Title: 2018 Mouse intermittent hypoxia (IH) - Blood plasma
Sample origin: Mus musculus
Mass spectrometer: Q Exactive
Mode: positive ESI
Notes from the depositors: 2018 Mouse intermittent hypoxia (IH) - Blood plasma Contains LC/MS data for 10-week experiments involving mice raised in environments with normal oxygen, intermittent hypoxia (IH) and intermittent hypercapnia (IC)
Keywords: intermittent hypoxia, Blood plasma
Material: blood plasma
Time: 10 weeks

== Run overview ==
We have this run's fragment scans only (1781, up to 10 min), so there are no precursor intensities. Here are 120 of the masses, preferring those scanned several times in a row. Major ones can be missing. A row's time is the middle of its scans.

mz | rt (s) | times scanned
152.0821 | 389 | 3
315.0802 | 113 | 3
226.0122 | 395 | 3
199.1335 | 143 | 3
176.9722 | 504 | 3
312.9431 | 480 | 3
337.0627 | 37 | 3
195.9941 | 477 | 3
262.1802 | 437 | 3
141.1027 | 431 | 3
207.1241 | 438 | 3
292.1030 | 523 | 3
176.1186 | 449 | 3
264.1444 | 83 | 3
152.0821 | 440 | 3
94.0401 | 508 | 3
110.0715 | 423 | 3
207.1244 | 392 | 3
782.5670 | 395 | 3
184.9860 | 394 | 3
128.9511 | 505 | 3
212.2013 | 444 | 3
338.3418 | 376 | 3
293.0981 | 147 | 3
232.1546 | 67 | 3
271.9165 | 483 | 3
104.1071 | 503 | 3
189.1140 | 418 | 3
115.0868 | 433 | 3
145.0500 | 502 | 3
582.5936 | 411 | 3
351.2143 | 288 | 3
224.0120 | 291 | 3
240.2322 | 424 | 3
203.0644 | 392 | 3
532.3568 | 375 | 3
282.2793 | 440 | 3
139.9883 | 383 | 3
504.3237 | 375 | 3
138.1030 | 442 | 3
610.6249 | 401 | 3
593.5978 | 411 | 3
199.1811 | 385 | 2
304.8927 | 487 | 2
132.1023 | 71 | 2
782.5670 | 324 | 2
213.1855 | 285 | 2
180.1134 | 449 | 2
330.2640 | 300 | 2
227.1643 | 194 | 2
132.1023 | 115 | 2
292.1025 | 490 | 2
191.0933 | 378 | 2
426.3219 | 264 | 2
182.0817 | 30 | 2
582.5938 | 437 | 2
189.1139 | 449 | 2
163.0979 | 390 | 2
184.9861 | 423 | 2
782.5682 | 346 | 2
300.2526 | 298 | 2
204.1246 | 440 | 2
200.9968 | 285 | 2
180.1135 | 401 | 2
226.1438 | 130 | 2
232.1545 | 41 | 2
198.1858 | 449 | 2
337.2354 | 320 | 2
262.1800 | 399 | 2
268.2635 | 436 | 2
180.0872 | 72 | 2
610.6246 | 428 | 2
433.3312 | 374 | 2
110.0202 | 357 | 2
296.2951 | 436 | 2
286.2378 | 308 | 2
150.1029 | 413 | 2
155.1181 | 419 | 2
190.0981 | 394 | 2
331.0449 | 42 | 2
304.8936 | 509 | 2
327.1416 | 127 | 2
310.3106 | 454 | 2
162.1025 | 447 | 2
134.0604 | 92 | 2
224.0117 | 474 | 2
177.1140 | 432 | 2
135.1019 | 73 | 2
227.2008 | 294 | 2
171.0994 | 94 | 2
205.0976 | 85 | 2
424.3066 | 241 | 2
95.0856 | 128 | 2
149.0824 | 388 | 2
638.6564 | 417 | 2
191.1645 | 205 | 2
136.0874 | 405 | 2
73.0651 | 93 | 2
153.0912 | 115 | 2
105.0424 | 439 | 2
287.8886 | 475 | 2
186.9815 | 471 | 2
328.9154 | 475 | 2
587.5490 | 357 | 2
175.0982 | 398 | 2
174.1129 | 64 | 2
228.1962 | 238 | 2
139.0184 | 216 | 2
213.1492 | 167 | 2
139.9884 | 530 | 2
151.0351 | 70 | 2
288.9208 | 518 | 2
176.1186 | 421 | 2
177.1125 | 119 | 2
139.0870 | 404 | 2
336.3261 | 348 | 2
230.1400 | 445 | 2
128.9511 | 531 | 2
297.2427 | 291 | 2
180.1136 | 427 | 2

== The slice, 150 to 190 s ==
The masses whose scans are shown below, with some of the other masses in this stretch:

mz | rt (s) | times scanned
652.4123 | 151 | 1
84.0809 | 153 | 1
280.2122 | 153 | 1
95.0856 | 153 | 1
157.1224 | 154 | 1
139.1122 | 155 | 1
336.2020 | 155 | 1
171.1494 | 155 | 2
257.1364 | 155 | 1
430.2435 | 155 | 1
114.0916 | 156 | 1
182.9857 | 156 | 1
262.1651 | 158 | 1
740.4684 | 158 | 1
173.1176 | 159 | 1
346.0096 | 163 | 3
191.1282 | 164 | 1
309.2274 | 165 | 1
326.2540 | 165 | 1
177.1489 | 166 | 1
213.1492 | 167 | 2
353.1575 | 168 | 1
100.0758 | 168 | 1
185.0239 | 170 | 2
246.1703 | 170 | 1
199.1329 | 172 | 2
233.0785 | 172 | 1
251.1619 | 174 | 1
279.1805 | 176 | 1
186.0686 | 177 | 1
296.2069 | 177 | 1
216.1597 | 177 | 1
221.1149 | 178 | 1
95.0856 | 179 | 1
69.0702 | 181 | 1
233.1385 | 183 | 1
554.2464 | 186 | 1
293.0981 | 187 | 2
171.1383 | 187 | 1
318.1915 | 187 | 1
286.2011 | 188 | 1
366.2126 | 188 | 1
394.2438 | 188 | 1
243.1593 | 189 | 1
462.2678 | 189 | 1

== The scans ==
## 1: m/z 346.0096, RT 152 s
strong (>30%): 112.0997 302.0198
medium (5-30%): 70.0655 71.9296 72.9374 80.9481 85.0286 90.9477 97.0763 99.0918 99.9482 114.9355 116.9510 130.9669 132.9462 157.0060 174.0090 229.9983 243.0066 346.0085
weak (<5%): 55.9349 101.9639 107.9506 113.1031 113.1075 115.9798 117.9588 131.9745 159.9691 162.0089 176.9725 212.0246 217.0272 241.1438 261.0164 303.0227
Probably not a sample metabolite as such: iron adduct ion, FeC10H14N2O8+.

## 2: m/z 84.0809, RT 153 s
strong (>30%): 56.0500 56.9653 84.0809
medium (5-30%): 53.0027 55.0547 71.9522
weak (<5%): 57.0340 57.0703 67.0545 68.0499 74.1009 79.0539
The ion is C5H10N+.

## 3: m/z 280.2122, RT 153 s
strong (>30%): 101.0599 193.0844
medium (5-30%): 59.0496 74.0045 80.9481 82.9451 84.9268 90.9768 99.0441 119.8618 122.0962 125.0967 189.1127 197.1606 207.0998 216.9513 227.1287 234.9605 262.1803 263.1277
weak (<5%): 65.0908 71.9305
Best ion formula, uncertain: C13H30NO5+.
Peaks: 59.0496 = C3H7O+; 99.0441 = C5H7O2+; 101.0599 = C5H9O2+; 125.0967 = C8H13O+
Possible structures for C13H26O5 [M+NH4]+ (probability): 2-[2-(2-butoxyethoxy)ethoxy]ethyl propanoate, CCCCOCCOCCOCCOC(=O)CC (0.06); methyl 4-[2-(2-butoxyethoxy)ethoxy]butanoate, CCCCOCCOCCOCCCC(=O)OC (0.05); none of these (0.89)

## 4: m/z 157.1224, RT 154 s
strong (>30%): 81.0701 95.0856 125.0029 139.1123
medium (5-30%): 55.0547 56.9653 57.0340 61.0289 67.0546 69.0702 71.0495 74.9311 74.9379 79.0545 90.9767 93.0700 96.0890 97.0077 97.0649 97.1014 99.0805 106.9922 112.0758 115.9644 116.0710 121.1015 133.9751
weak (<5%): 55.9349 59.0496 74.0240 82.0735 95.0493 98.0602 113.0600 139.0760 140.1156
Likely formula C9H16O2 ([M+H]+, ion C9H17O2+).
Peaks: 55.0547 = C4H7+; 57.0340 = C3H5O+; 61.0289 = C2H5O2+ (C7H12 lost); 67.0546 = C5H7+ (C4H10O2 lost); 69.0702 = C5H9+ (C4H8O2 lost); 71.0495 = C4H7O+ (C5H10O lost); 79.0545 = C6H7+; 81.0701 = C6H9+ (C3H8O2 lost); 93.0700 = C7H9+; 95.0856 = C7H11+ (C2H6O2 lost); 97.0649 = C6H9O+ (C3H8O lost); 97.1014 = C7H13+ (C2H4O2 lost); 99.0805 = C6H11O+ (C3H6O lost); 121.1015 = C9H13+ (2 H2O lost); 139.1123 = C9H15O+ (H2O lost)

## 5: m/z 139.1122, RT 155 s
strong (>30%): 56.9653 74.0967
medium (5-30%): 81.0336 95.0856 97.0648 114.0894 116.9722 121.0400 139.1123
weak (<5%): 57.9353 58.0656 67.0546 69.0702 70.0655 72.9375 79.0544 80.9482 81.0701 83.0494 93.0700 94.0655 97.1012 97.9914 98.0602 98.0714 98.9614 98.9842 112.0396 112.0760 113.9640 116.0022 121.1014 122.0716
Best ion formula, uncertain: C9H15O+. Some main peaks are unassigned, so the spectrum may be mixed.

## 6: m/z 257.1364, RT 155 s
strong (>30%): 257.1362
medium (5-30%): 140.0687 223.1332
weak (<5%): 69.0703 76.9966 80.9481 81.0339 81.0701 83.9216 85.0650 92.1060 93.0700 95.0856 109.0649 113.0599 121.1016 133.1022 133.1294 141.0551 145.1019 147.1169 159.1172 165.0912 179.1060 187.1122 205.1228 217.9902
Best ion formula, uncertain: C11H22NaO5+. Another ion of the same compound would help confirm this.

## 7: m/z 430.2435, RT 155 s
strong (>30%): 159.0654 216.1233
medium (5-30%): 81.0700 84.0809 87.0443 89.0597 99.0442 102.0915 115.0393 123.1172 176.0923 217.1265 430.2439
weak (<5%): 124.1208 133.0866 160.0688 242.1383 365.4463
Likely COC(=O)CCC(=O)OCCN1C(C)(C)CC(OC(=O)CCC(=O)OC)CC1(C)C (C21H35NO8, [M+H]+).
Peaks: 81.0700 = C6H9+; 84.0809 = C5H10N+ tetrahydropyridinium (piperidine type); 87.0443 = C4H7O2+ (piece *CCC(=O)OC); 89.0597 = C4H9O2+ (piece *CCC(=O)OC); 99.0442 = C5H7O2+; 102.0915 = C5H12NO+; 115.0393 = C5H7O3+ (piece *C(=O)CCC(=O)OC); 123.1172 = C9H15+; 133.0866 = C6H13O3+; 159.0654 = C7H11O4+ (piece *CCOC(=O)CCC(=O)OC); 176.0923 = C7H14NO4+; 216.1233 = C10H18NO4+; 430.2439 = C21H36NO8+ (precursor)
Possible structures for C21H35NO8 [M+H]+ (probability): COC(=O)CCC(=O)OCCN1C(C)(C)CC(OC(=O)CCC(=O)OC)CC1(C)C (0.78); none of these (0.22)

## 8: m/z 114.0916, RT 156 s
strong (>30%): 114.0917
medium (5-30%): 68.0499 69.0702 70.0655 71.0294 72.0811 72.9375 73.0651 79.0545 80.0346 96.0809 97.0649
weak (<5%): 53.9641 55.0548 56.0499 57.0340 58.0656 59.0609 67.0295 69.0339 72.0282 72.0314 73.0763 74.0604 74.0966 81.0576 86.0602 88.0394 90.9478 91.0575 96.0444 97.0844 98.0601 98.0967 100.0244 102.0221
Likely formula C6H11NO ([M+H]+, ion C6H12NO+).
Peaks: 55.0548 = C4H7+ (C2H5NO lost); 57.0340 = C3H5O+ (C3H7N lost); 58.0656 = C3H8N+ (C3H4O lost); 68.0499 = C4H6N+ (C2H6O lost); 69.0339 = C4H5O+ (C2H7N lost); 69.0702 = C5H9+ (CH3NO lost); 70.0655 = C4H8N+ (C2H4O lost); 72.0811 = C4H10N+ (C2H2O lost); 73.0651 = C4H9O+ (C2H3N lost); 74.0604 = C3H8NO+ (C3H4 lost); 79.0545 = C6H7+ (H2O + NH3 lost); 86.0602 = C4H8NO+ (C2H4 lost); 96.0809 = C6H10N+ (H2O lost); 97.0649 = C6H9O+ (NH3 lost); 98.0601 = C5H8NO+ (CH4 lost); 114.0917 = C6H12NO+ (precursor)

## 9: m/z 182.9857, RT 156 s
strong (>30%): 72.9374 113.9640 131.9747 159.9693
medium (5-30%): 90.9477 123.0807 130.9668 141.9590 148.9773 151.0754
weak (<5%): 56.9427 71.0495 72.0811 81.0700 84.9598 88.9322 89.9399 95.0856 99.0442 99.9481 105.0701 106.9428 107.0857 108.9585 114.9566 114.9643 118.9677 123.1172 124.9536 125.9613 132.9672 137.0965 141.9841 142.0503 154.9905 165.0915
Likely inorganic or metal-containing ion.

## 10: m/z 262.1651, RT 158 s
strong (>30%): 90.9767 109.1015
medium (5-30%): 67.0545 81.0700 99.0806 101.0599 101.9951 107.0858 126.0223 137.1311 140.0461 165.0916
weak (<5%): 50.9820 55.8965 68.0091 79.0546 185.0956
By mass alone: 109.1015 C8H13+, 101.0599 C5H9O2+, 99.0806 C6H11O+, 81.0700 C6H9+, 67.0545 C5H7+.

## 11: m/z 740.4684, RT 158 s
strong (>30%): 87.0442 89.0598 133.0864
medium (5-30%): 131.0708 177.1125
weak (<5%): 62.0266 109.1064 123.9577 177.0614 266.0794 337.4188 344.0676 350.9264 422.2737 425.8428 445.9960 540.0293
Likely HO-PEG16-OH, OCCOCCOCCOCCOCCOCCOCCOCCOCCOCCOCCOCCOCCOCCOCCOCCO (C32H66O17, [M+NH4]+).
Peaks: 87.0442 = C4H7O2+; 89.0598 = C4H9O2+ (piece *CCOCCO); 131.0708 = C6H11O3+; 133.0864 = C6H13O3+ (piece *CCOCCOCCO); 177.1125 = C8H17O4+ (piece *CCOCCOCCOCCO)
Possible structures for C32H66O17 [M+NH4]+ (probability): HO-PEG16-OH, OCCOCCOCCOCCOCCOCCOCCOCCOCCOCCOCCOCCOCCOCCOCCOCCO (0.82); none of these (0.18)

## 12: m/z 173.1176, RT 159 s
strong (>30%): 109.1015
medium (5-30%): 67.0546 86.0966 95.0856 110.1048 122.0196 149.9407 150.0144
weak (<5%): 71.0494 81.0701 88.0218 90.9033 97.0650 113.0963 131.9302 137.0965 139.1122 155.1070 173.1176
Likely formula C9H16O3 ([M+H]+, ion C9H17O3+).
Peaks: 67.0546 = C5H7+; 95.0856 = C7H11+ (C2H6O3 lost); 109.1015 = C8H13+ (CH2O2 + H2O lost); 137.0965 = C9H13O+ (2 H2O lost); 173.1176 = C9H17O3+ (precursor)

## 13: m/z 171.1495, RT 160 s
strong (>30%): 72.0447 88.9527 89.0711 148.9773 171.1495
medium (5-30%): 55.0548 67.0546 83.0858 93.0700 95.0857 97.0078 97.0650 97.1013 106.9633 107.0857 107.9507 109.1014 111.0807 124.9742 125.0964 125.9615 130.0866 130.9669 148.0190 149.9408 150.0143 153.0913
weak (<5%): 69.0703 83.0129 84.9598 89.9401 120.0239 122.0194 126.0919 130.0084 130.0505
The ion is C9H19N2O+.

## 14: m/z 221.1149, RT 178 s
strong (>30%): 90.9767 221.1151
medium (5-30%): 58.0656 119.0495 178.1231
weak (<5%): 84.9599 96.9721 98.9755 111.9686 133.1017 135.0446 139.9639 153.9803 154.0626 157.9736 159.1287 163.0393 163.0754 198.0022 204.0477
The ion is C11H18NaO3+. Another ion of the same compound would help confirm this.

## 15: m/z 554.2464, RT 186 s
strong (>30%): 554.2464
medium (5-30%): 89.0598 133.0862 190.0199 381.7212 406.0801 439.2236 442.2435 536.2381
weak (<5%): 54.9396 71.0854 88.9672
By mass alone: 133.0862 C6H13O3+, 89.0598 C4H9O2+, 71.0854 C5H11+. Often a marker: 133.0862 (polyethylene glycol unit), 89.0598 (polyethylene glycol unit); isomers are possible. Formula candidates: C27H37N3NaO8+, score 0.21.

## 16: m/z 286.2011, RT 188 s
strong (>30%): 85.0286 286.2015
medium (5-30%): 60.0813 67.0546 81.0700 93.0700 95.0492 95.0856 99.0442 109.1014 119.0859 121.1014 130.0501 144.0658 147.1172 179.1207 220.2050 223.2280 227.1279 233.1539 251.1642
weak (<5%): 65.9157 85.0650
Fragments are those of a acylcarnitine. Mass fits CAR 8:1, C15H27NO4, as [M+H]+.
Peaks: 60.0813 = C3H10N+; 67.0546 = C5H7+; 81.0700 = C6H9+; 85.0286 = C4H5O2+; 85.0650 = C5H9O+; 93.0700 = C7H9+; 95.0492 = C6H7O+; 95.0856 = C7H11+; 99.0442 = C5H7O2+; 109.1014 = C8H13+; 119.0859 = C9H11+; 121.1014 = C9H13+; 130.0501 = C5H8NO3+; 144.0658 = C6H10NO3+; 147.1172 = C11H15+; 227.1279 = C12H19O4+ (C3H9N lost); 233.1539 = C15H21O2+ (2 H2O + NH3 lost); 251.1642 = C15H23O3+ (H2O + NH3 lost); 286.2015 = C15H28NO4+ (precursor)

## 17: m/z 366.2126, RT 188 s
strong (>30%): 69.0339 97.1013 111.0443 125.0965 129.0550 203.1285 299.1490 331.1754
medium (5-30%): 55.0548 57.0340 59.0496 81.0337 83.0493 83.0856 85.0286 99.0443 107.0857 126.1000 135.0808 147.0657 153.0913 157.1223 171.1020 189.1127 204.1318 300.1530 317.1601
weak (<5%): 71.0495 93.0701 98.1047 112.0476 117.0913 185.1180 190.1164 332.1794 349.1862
Likely formula C16H28O8 ([M+NH4]+, ion C16H32NO8+).
Peaks: 55.0548 = C4H7+; 57.0340 = C3H5O+; 59.0496 = C3H7O+; 69.0339 = C4H5O+; 81.0337 = C5H5O+; 83.0493 = C5H7O+; 83.0856 = C6H11+; 85.0286 = C4H5O2+; 97.1013 = C7H13+; 99.0443 = C5H7O2+; 107.0857 = C8H11+; 111.0443 = C6H7O2+; 117.0913 = C6H13O2+; 125.0965 = C8H13O+; 129.0550 = C6H9O3+; 135.0808 = C9H11O+; 147.0657 = C6H11O4+; 153.0913 = C9H13O2+; 157.1223 = C9H17O2+; 171.1020 = C9H15O3+; 185.1180 = C10H17O3+; 189.1127 = C9H17O4+; 203.1285 = C10H19O4+; 299.1490 = C15H23O6+; 317.1601 = C15H25O7+; 331.1754 = C16H27O7+ (H2O + NH3 lost); 349.1862 = C16H29O8+ (NH3 lost)

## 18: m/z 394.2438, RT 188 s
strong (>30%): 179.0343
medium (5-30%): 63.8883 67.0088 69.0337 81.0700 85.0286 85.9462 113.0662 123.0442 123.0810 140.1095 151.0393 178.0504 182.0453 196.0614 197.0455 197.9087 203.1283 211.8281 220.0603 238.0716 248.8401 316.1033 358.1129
By mass alone: 123.0810 C8H11O+, 123.0442 C7H7O2+, 85.0286 C4H5O2+, 81.0700 C6H9+, 69.0337 C4H5O+.

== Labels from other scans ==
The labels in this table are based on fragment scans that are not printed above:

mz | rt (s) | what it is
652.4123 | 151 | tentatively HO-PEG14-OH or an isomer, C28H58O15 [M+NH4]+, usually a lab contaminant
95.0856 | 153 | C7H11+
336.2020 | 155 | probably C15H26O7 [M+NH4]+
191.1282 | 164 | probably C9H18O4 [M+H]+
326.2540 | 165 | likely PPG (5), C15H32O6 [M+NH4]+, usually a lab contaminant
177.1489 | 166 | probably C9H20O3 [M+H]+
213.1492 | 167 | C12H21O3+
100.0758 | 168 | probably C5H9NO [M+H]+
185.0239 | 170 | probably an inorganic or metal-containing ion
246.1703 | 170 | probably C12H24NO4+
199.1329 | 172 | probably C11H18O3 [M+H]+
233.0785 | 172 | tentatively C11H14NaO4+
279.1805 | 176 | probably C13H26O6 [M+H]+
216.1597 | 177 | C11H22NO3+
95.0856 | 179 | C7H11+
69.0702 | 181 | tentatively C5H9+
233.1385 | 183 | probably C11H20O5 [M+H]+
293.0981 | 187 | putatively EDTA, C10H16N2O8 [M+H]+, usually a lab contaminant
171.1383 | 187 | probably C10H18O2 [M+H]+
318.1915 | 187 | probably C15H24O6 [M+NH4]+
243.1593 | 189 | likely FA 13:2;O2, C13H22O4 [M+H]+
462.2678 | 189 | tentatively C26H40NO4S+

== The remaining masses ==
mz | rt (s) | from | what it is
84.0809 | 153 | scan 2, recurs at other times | probably C5H10N+ (perhaps background, or a peak's tail)
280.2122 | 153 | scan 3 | tentatively C13H30NO5+
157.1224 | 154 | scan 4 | probably C9H16O2 [M+H]+
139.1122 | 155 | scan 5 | tentatively C9H15O+ (the spectrum may be mixed)
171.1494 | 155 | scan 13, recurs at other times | probably C9H19N2O+ (perhaps background, or a peak's tail)
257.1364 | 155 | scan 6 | tentatively C11H22NaO5+
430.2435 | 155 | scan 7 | likely COC(=O)CCC(=O)OCCN1C(C)(C)CC(OC(=O)CCC(=O)OC)CC1(C)C, C21H35NO8 [M+H]+, usually a lab contaminant
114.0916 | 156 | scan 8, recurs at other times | probably C6H11NO [M+H]+ (perhaps background, or a peak's tail)
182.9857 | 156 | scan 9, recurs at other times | probably an inorganic or metal-containing ion (perhaps background, or a peak's tail)
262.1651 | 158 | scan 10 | unknown
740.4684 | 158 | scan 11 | likely HO-PEG16-OH, C32H66O17 [M+NH4]+, usually a lab contaminant
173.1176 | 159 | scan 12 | probably C9H16O3 [M+H]+
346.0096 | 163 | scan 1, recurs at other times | probably an iron adduct ion (perhaps background, or a peak's tail)
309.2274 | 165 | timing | probably [M+H]+ of the molecule that gives 326.2540 (likely PPG (5)), usually a lab contaminant
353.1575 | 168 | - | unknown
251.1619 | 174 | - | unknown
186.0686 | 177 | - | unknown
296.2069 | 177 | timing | probably [M+NH4]+ of the molecule that gives 279.1805 (C13H26O6)
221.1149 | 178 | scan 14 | probably C11H18NaO3+
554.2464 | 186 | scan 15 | unknown
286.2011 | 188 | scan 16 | CAR 8:1, C15H27NO4 [M+H]+
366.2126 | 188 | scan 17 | probably C16H28O8 [M+NH4]+
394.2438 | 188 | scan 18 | unknown

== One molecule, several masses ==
- At 165 s, 2 masses probably come from one molecule, likely PPG (5) (C15H32O6), usually a lab contaminant: 326.2540 [M+NH4]+ and 309.2274 [M+H]+.
- At 176 s, 2 masses probably come from one molecule, C13H26O6: 279.1805 [M+H]+ and 296.2069 [M+NH4]+.